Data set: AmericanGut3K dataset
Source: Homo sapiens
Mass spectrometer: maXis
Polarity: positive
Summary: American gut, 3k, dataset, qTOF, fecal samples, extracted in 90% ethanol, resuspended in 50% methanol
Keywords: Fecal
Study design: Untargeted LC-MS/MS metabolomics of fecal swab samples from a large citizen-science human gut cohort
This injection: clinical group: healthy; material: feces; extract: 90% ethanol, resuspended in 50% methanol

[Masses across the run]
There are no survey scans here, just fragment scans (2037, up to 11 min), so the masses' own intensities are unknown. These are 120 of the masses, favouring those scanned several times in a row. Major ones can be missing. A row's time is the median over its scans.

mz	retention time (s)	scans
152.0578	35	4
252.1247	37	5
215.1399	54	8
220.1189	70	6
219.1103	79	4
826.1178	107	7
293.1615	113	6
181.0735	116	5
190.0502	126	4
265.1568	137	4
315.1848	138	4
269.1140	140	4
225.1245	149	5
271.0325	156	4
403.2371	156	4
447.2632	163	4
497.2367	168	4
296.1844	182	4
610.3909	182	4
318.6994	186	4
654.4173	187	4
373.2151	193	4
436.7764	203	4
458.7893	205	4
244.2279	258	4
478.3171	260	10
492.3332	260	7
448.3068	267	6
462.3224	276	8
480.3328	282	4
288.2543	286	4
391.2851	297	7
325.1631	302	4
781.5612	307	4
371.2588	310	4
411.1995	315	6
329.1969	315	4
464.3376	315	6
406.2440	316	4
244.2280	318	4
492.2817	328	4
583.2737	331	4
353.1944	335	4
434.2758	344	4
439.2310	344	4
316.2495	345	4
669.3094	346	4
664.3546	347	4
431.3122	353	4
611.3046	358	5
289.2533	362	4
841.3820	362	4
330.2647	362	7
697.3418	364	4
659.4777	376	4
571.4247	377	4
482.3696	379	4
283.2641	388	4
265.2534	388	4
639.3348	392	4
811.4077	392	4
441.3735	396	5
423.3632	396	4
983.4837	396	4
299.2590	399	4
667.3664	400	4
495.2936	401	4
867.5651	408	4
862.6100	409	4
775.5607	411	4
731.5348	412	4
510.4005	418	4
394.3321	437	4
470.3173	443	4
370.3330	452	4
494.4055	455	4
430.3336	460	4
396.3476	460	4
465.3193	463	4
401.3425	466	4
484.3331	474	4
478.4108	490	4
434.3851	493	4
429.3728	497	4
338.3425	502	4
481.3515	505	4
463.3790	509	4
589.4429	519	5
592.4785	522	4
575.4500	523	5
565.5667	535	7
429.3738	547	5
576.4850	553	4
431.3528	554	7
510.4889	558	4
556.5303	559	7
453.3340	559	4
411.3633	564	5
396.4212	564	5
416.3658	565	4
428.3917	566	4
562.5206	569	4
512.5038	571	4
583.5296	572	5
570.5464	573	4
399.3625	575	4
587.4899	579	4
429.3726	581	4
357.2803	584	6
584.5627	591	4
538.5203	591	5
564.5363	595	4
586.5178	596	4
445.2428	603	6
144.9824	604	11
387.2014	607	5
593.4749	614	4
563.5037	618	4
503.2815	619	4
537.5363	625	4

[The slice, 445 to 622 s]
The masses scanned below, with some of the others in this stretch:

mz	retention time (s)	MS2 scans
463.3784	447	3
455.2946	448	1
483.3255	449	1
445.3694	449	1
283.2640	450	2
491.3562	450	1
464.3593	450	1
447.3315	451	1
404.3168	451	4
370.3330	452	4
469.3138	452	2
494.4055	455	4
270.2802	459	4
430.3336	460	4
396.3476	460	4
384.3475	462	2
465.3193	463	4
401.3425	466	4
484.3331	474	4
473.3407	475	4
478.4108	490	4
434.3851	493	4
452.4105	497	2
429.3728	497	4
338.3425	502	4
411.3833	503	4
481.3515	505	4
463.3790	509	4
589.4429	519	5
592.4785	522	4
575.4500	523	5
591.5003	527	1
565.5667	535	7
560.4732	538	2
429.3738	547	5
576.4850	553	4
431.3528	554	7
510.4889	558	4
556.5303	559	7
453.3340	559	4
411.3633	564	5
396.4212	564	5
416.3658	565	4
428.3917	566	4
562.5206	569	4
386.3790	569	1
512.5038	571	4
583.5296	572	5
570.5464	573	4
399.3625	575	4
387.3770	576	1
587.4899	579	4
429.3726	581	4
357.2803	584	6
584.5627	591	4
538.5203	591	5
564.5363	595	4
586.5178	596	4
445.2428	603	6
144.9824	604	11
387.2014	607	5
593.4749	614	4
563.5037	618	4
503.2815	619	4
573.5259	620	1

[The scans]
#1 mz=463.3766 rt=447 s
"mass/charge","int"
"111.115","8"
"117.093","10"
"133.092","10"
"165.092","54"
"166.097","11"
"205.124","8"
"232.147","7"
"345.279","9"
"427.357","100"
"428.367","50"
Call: Ion formula C29H51O4+; adduct and structure open. A better scan would help confirm this. Estimated probability 0.94.
Assigned peaks:
  117.093 C6H13O2+
  165.092 C10H13O2+
  205.124 C13H17O2+
  345.279 C23H37O2+
  427.357 C29H47O2+ (2 H2O lost)

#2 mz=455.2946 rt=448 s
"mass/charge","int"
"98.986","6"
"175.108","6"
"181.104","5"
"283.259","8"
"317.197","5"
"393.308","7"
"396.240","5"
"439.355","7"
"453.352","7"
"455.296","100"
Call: Ion formula probably C23H44NaO7+. This ion alone may not settle the call.

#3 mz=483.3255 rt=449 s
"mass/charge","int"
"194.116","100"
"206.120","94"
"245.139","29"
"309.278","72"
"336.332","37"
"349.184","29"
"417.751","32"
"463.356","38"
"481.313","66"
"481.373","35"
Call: Ion formula probably C29H48KO3+. This ion alone may not settle the call.

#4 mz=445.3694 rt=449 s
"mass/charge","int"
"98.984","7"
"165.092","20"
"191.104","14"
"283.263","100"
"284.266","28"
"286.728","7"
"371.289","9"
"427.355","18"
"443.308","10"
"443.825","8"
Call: Ion formula probably C29H49O3+. Estimated probability 0.79.
Assigned peaks:
  165.092 C10H13O2+
  283.263 C18H35O2+

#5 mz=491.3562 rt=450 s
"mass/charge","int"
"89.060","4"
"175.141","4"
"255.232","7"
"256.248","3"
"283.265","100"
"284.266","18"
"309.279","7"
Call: [M+H]+ of C26H50O8; probably CCCCCCCCCCCCCCCC(=O)OCCOCCOCCOCCOCC(=O)O or a near isomer. Estimated probability 0.75.
Assigned peaks:
  255.232 C16H31O2+
  283.265 C18H35O2+
  309.279 C20H37O2+

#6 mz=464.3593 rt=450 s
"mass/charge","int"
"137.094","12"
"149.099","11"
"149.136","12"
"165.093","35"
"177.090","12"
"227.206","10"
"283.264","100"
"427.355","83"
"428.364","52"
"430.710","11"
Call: Ion formula probably C24H50NO7+. A better scan would help confirm this. Much of the strong signal is not assigned to this ion.

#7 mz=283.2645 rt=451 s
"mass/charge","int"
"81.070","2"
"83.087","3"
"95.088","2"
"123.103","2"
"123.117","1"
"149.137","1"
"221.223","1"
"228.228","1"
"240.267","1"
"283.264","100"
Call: Ion formula probably C18H35O2+. May be an in-source fragment. Estimated probability 0.89.
Assigned peaks:
  81.070 C6H9+
  83.087 C6H11+
  123.117 C9H15+
  283.264 C18H35O2+ precursor

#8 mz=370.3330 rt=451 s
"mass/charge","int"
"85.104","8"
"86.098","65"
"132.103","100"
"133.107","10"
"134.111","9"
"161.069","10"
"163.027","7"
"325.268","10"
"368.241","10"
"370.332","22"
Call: Ion C22H44NO3+, likely [M+H]+ of C22H43NO3; structure open. Estimated probability 0.92.
Assigned peaks:
  86.098 C5H12N+
  132.103 C6H14NO2+
  370.332 C22H44NO3+ precursor
Possible structures for C22H43NO3 [M+H]+ (probability):
  Leu-C16:0, CCCCCCCCCCCCCCCC(=O)NC(CC(C)C)C(=O)O, p=37%
  N-Palmitoyl isoleucine, CCCCCCCCCCCCCCCC(=O)NC(C(=O)O)C(C)CC, p=15%
  something else, p=48%

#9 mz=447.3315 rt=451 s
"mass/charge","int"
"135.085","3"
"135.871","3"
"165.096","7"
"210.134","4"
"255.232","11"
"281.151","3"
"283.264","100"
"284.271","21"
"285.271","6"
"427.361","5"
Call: Tentatively 2-[2-[2-(2-hexadecanoyloxyethoxy)ethoxy]ethoxy]acetic acid, CCCCCCCCCCCCCCCC(=O)OCCOCCOCCOCC(=O)O or a related isomer (C24H46O7, [M+H]+). Estimated probability 0.66.
Assigned peaks:
  255.232 C16H31O2+
  283.264 C18H35O2+

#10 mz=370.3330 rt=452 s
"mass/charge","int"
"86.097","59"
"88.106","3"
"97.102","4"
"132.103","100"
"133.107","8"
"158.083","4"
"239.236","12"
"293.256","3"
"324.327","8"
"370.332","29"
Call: Ion C22H44NO3+, likely [M+H]+ of C22H43NO3; structure open. Estimated probability 0.97.
Assigned peaks:
  86.097 C5H12N+
  132.103 C6H14NO2+
  239.236 C16H31O+
  324.327 C21H42NO+ (CH2O2 lost)
  370.332 C22H44NO3+ precursor
Possible structures for C22H43NO3 [M+H]+ (probability):
  Leu-C16:0, CCCCCCCCCCCCCCCC(=O)NC(CC(C)C)C(=O)O, p=39%
  N-Palmitoyl isoleucine, CCCCCCCCCCCCCCCC(=O)NC(C(=O)O)C(C)CC, p=15%
  something else, p=46%

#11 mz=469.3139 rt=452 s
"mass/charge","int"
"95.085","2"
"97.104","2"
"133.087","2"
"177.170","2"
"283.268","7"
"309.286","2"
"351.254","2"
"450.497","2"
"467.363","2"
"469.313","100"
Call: Appears at about the same time as scan 9, and together they fit one molecule, C24H46O7, as [M+H]+ there and [M+Na]+ here. Without that clue: Ion formula probably C26H45O7+. A better scan would help confirm this.

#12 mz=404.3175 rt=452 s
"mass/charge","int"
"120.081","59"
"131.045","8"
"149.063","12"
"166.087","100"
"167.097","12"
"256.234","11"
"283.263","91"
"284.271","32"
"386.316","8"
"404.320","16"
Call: Tentatively Phe-C16:0, CCCCCCCCCCCCCCCC(=O)NC(Cc1ccccc1)C(=O)O or a related isomer (C25H41NO3, [M+H]+). Estimated probability 0.60. Class: Carboxylic acids and derivatives.
Assigned peaks:
  120.081 C8H10N+
  166.087 C9H12NO2+
  283.263 C18H35O2+
  404.320 C25H42NO3+ precursor

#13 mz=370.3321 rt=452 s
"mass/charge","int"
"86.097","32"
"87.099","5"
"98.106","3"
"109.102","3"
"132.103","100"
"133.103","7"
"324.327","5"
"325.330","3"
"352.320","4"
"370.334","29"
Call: Ion C22H44NO3+, likely [M+H]+ of C22H43NO3; structure open. Estimated probability 0.96. Class: Carboxylic acids and derivatives.
Assigned peaks:
  86.097 C5H12N+
  132.103 C6H14NO2+
  133.103 C10H13+
  324.327 C21H42NO+ (CH2O2 lost)
  370.334 C22H44NO3+ precursor
Possible structures for C22H43NO3 [M+H]+ (probability):
  Leu-C16:0, CCCCCCCCCCCCCCCC(=O)NC(CC(C)C)C(=O)O, p=39%
  N-Palmitoyl isoleucine, CCCCCCCCCCCCCCCC(=O)NC(C(=O)O)C(C)CC, p=15%
  something else, p=46%

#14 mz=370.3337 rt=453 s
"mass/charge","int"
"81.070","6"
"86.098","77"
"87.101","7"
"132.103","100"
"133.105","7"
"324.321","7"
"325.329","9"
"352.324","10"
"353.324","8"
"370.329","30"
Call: Ion formula C22H44NO3+; adduct and structure open. A better scan would help confirm this. Estimated probability 0.98.
Assigned peaks:
  81.070 C6H9+
  86.098 C5H12N+
  132.103 C6H14NO2+
  352.324 C22H42NO2+ (H2O lost)
  370.329 C22H44NO3+ precursor

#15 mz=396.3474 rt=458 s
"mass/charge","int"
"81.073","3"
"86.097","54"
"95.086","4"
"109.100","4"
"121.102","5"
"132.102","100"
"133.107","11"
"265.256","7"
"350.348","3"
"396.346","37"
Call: [M+H]+ of C24H45NO3. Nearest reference: FA 18:1 amide of leucine; the fit is partial.
Assigned peaks:
  86.097 C5H12N+
  95.086 C7H11+
  121.102 C9H13+
  132.102 C6H14NO2+
  265.256 C18H33O+
  396.346 C24H46NO3+ precursor

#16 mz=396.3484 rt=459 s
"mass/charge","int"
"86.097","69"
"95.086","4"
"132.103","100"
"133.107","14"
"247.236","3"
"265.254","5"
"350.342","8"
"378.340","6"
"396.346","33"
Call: C24H45NO3, [M+H]+: FA 18:1 amide of leucine or an isomer (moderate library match). Double-bond position and branching are not determined.
Assigned peaks:
  86.097 C5H12N+
  95.086 C7H11+
  132.103 C6H14NO2+
  265.254 C18H33O+
  350.342 C23H44NO+ (CH2O2 lost)
  396.346 C24H46NO3+ precursor

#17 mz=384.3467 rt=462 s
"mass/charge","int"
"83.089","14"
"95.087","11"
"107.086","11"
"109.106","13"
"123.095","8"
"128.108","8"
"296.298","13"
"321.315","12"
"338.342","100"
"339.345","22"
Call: Ion formula C23H46NO3+; adduct and structure open. Estimated probability 0.93.
Assigned peaks:
  95.087 C7H11+
  107.086 C8H11+
  128.108 C7H14NO+
  296.298 C19H38NO+ (C4H8O2 lost)
  321.315 C22H41O+ (CH5NO2 lost)
  338.342 C22H44NO+ (CH2O2 lost)

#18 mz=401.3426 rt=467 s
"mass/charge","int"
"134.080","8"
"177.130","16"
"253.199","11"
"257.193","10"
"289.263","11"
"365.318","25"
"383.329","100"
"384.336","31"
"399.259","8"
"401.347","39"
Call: Ion formula C27H45O2+; adduct and structure open. Estimated probability 0.98.
Assigned peaks:
  257.193 C18H25O+
  383.329 C27H43O+ (H2O lost)
  401.347 C27H45O2+ precursor
Possible structures for C27H44O2 [M+H]+ (probability):
  alfacalcidol, C=C1C(=CC=C2CCCC3(C)C2CCC3C(C)CCCC(C)C)CC(O)CC1O, p=25%
  Cholesta-5,7-diene-1,3-diol, CC(C)CCCC(C)C1CCC2C3=CC=C4CC(O)CC(O)C4(C)C3CCC21C, p=10%
  cholesta-5,7-dien-3beta,24S-diol, CC(C)C(O)CCC(C)C1CCC2C3=CC=C4CC(O)CCC4(C)C3CCC21C, p=8%
  something else, p=57%

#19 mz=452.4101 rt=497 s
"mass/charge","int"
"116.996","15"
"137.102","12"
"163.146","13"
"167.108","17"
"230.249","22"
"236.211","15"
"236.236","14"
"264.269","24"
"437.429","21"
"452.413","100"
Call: Unassigned.

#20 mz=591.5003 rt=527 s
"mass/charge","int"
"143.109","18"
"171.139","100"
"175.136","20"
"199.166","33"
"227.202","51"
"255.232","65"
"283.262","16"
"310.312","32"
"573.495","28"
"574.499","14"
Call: Ion formula probably C37H67O5+. Estimated probability 0.81.
Assigned peaks:
  171.139 C10H19O2+
  227.202 C14H27O2+
  255.232 C16H31O2+
  283.262 C18H35O2+
  573.495 C37H65O4+ (H2O lost)
Possible structures for C37H66O5 [M+H]+ (probability):
  annojahnin, CCCCCCCCCCCCC=CCCC(O)C(O)CCCCCCC(=O)CCCCCCCC1=CC(C)OC1=O, p=15%
  something else, p=85%

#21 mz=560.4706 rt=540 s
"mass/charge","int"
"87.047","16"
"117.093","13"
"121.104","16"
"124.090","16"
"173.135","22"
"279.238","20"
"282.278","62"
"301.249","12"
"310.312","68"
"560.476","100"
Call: Low-mass fragments fit 117.093 C6H13O2+.

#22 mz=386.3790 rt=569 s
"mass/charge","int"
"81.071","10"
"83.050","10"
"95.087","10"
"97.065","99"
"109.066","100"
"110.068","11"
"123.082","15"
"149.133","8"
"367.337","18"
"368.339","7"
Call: Low-mass fragments fit 95.087 C7H11+, 81.071 C6H9+.

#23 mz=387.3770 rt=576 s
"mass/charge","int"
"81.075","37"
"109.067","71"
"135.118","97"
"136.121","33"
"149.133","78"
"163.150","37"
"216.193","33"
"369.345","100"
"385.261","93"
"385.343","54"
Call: Low-mass fragments fit 163.150 C12H19+, 149.133 C11H17+, 135.118 C10H15+.

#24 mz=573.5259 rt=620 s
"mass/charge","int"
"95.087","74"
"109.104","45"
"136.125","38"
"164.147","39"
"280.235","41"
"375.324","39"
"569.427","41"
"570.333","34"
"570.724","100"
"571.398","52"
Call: Low-mass fragments fit 95.087 C7H11+.

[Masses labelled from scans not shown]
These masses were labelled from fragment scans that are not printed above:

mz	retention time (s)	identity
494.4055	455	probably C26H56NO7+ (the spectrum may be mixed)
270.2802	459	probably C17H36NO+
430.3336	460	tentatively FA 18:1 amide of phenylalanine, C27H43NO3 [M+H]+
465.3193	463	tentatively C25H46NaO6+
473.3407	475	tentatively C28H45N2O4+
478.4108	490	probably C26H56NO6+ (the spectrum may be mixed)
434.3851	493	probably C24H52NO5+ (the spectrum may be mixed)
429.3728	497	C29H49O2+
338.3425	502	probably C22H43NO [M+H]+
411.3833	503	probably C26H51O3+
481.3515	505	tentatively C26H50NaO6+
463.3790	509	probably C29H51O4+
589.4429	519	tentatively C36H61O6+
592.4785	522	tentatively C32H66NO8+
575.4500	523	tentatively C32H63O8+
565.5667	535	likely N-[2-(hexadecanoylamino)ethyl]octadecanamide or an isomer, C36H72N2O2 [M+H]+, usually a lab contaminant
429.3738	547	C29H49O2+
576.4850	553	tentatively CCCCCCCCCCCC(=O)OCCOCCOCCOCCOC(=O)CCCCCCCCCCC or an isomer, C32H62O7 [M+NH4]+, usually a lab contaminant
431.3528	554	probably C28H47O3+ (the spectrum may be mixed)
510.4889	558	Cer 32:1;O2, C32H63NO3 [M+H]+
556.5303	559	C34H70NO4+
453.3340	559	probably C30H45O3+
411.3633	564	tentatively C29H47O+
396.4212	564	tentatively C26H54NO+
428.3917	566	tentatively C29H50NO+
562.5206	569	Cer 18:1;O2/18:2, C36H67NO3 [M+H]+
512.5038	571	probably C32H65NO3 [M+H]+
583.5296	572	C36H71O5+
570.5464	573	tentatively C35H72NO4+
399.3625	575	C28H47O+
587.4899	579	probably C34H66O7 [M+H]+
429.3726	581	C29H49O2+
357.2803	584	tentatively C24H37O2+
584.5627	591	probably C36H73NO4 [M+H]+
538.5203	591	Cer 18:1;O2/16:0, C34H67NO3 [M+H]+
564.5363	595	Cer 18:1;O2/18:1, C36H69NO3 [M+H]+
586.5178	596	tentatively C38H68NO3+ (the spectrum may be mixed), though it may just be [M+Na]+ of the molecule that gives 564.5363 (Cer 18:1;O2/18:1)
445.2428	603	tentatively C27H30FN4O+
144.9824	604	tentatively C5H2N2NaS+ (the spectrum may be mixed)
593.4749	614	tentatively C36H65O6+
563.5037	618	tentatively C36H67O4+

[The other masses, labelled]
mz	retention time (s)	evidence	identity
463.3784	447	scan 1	probably C29H51O4+
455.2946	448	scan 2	tentatively C23H44NaO7+
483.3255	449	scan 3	tentatively C29H48KO3+
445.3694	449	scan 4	tentatively C29H49O3+
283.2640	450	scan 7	tentatively C18H35O2+
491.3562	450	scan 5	likely CCCCCCCCCCCCCCCC(=O)OCCOCCOCCOCCOCC(=O)O or an isomer, C26H50O8 [M+H]+, usually a lab contaminant
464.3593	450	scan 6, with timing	probably [M+NH4]+ of the molecule that gives 447.3315 (C24H46O7), usually a lab contaminant
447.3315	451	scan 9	tentatively 2-[2-[2-(2-hexadecanoyloxyethoxy)ethoxy]ethoxy]acetic acid or an isomer, C24H46O7 [M+H]+, usually a lab contaminant
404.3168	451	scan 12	tentatively Phe-C16:0 or an isomer, C25H41NO3 [M+H]+
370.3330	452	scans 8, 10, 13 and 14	probably C22H43NO3 [M+H]+
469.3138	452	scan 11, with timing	tentatively C26H45O7+, though it may just be [M+Na]+ of the molecule that gives 447.3315 (C24H46O7), usually a lab contaminant
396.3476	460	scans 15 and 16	tentatively FA 18:1 amide of leucine or an isomer, C24H45NO3 [M+H]+
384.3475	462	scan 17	C23H46NO3+
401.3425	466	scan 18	C27H45O2+
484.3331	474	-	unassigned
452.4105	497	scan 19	unassigned
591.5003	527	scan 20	tentatively C37H67O5+
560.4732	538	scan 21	unassigned
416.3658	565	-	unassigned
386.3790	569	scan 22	unassigned
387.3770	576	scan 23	unassigned
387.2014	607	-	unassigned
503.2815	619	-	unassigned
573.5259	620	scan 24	unassigned

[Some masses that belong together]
- At 451 s, 2 masses probably come from one molecule, tentatively 2-[2-[2-(2-hexadecanoyloxyethoxy)ethoxy]ethoxy]acetic acid or an isomer (C24H46O7), usually a lab contaminant: 447.3315 [M+H]+ and 464.3593 [M+NH4]+.